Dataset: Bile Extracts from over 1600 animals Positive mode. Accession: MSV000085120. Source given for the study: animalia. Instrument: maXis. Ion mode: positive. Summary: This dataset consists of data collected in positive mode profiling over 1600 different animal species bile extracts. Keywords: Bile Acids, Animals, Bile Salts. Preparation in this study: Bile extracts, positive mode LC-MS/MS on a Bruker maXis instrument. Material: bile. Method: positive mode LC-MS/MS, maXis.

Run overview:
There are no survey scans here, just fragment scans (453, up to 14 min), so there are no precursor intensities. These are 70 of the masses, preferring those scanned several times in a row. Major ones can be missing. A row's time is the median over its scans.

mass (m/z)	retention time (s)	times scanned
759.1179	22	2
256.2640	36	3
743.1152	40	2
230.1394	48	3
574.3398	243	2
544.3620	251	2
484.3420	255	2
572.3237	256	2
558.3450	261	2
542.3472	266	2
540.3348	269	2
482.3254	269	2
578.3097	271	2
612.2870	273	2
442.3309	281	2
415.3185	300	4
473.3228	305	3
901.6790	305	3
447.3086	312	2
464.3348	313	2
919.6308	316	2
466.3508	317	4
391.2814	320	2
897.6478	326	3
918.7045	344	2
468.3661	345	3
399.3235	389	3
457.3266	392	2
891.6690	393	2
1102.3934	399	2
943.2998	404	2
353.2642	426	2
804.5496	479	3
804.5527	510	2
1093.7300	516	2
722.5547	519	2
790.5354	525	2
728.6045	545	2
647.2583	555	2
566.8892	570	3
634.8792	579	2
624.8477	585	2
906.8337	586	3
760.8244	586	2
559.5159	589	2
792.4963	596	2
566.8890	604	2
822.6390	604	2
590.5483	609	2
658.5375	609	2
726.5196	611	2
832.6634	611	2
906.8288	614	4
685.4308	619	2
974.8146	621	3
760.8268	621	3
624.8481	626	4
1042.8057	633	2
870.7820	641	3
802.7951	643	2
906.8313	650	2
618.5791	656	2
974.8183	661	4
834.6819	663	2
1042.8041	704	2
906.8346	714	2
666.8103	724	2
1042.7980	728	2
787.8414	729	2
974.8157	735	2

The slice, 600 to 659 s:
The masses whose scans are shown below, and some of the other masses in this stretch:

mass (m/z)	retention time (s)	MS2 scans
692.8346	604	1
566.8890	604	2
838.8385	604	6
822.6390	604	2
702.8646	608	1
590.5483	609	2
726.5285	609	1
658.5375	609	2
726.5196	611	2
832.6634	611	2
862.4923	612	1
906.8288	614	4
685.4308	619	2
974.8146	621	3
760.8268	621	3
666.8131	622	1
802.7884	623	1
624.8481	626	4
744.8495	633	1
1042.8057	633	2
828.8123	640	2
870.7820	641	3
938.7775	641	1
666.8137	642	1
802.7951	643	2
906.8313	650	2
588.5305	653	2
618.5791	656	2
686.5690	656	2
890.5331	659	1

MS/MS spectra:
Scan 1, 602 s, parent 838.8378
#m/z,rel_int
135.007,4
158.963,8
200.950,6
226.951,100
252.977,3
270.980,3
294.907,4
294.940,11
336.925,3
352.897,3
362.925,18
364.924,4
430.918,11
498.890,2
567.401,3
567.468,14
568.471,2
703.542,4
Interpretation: Reads as salt cluster ion.

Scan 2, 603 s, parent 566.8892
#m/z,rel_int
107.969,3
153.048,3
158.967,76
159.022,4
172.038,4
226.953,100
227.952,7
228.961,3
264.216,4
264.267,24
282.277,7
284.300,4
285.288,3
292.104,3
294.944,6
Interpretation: Reads as salt cluster ion.

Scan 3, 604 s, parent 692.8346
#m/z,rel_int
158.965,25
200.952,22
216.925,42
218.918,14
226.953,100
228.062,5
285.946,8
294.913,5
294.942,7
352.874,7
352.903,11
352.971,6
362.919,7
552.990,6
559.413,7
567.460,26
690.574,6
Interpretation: Reads as inorganic or metal-containing ion.

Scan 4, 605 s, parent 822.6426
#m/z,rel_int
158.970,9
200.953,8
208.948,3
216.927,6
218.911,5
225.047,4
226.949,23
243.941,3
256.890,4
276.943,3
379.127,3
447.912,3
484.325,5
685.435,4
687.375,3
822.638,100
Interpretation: Best ion formula, uncertain: C46H89NNaO9+. Another ion of the same compound would help confirm this.

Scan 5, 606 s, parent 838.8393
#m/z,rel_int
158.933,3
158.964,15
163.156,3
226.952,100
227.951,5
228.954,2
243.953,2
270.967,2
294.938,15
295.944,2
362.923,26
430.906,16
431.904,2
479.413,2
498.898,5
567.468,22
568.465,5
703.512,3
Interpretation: Reads as salt cluster ion.

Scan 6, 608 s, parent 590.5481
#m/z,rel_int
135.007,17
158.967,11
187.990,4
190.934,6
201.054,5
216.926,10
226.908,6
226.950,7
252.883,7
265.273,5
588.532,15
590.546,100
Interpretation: Reads as inorganic or metal-containing ion. A better scan would help confirm this.

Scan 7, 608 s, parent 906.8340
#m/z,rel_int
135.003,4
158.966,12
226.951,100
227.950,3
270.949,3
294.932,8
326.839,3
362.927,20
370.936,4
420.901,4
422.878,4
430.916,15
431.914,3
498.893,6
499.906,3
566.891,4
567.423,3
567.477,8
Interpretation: Likely salt cluster ion: C13H9O22F6Na12+. A better scan would help confirm this.

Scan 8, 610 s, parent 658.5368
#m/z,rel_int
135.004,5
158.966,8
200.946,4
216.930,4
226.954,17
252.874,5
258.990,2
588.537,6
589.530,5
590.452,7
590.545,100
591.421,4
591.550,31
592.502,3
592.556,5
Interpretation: Reads as inorganic or metal-containing ion. A better scan would help confirm this.

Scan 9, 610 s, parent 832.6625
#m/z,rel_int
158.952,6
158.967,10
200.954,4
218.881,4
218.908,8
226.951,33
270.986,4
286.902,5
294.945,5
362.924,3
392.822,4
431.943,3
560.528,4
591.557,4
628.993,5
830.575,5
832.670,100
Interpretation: Composition C48H91NNaO8+; not identified further. Another ion of the same compound would help confirm this.

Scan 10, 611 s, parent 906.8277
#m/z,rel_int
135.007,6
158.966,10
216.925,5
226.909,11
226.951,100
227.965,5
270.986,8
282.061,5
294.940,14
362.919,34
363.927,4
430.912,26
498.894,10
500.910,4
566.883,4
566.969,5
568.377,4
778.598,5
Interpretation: Reads as salt cluster ion. A better scan would help confirm this.

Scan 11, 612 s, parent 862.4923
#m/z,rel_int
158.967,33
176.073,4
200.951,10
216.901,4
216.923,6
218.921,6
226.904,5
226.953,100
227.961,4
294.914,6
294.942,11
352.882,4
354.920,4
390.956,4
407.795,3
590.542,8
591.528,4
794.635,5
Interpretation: Best ion formula, uncertain: C45H78KNO10P+. Another ion of the same compound would help confirm this.

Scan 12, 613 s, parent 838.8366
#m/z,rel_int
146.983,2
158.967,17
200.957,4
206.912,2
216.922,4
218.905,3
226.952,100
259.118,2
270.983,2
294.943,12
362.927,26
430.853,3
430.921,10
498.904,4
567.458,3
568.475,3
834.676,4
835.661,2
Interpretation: Reads as salt cluster ion.

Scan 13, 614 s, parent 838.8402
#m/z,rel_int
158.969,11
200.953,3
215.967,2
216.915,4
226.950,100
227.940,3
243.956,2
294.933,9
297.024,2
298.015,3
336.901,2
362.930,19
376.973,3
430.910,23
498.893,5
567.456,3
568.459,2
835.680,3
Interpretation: Reads as salt cluster ion.

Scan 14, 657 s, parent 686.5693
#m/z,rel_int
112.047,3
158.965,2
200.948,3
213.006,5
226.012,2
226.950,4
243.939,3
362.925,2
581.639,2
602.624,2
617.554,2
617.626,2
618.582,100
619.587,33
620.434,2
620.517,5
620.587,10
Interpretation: Reads as inorganic or metal-containing ion.

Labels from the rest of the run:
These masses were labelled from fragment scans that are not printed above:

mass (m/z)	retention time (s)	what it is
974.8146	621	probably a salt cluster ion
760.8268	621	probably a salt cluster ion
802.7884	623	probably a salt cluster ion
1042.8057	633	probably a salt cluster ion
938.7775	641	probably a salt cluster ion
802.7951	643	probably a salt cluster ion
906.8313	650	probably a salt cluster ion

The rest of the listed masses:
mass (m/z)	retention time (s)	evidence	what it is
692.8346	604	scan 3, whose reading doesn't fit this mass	no label
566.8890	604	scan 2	probably a salt cluster ion
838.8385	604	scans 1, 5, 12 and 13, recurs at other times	probably a salt cluster ion (perhaps background, or a peak's tail)
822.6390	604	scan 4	tentatively C46H89NNaO9+
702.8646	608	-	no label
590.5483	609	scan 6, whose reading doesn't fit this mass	no label
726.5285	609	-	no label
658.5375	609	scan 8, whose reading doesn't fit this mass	no label
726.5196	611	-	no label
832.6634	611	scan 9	probably C48H91NNaO8+
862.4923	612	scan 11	tentatively C45H78KNO10P+
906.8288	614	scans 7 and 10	probably a salt cluster ion
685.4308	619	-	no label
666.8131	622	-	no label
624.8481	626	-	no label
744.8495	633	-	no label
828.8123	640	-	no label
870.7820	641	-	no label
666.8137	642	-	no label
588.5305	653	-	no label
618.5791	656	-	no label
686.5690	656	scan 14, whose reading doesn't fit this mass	no label
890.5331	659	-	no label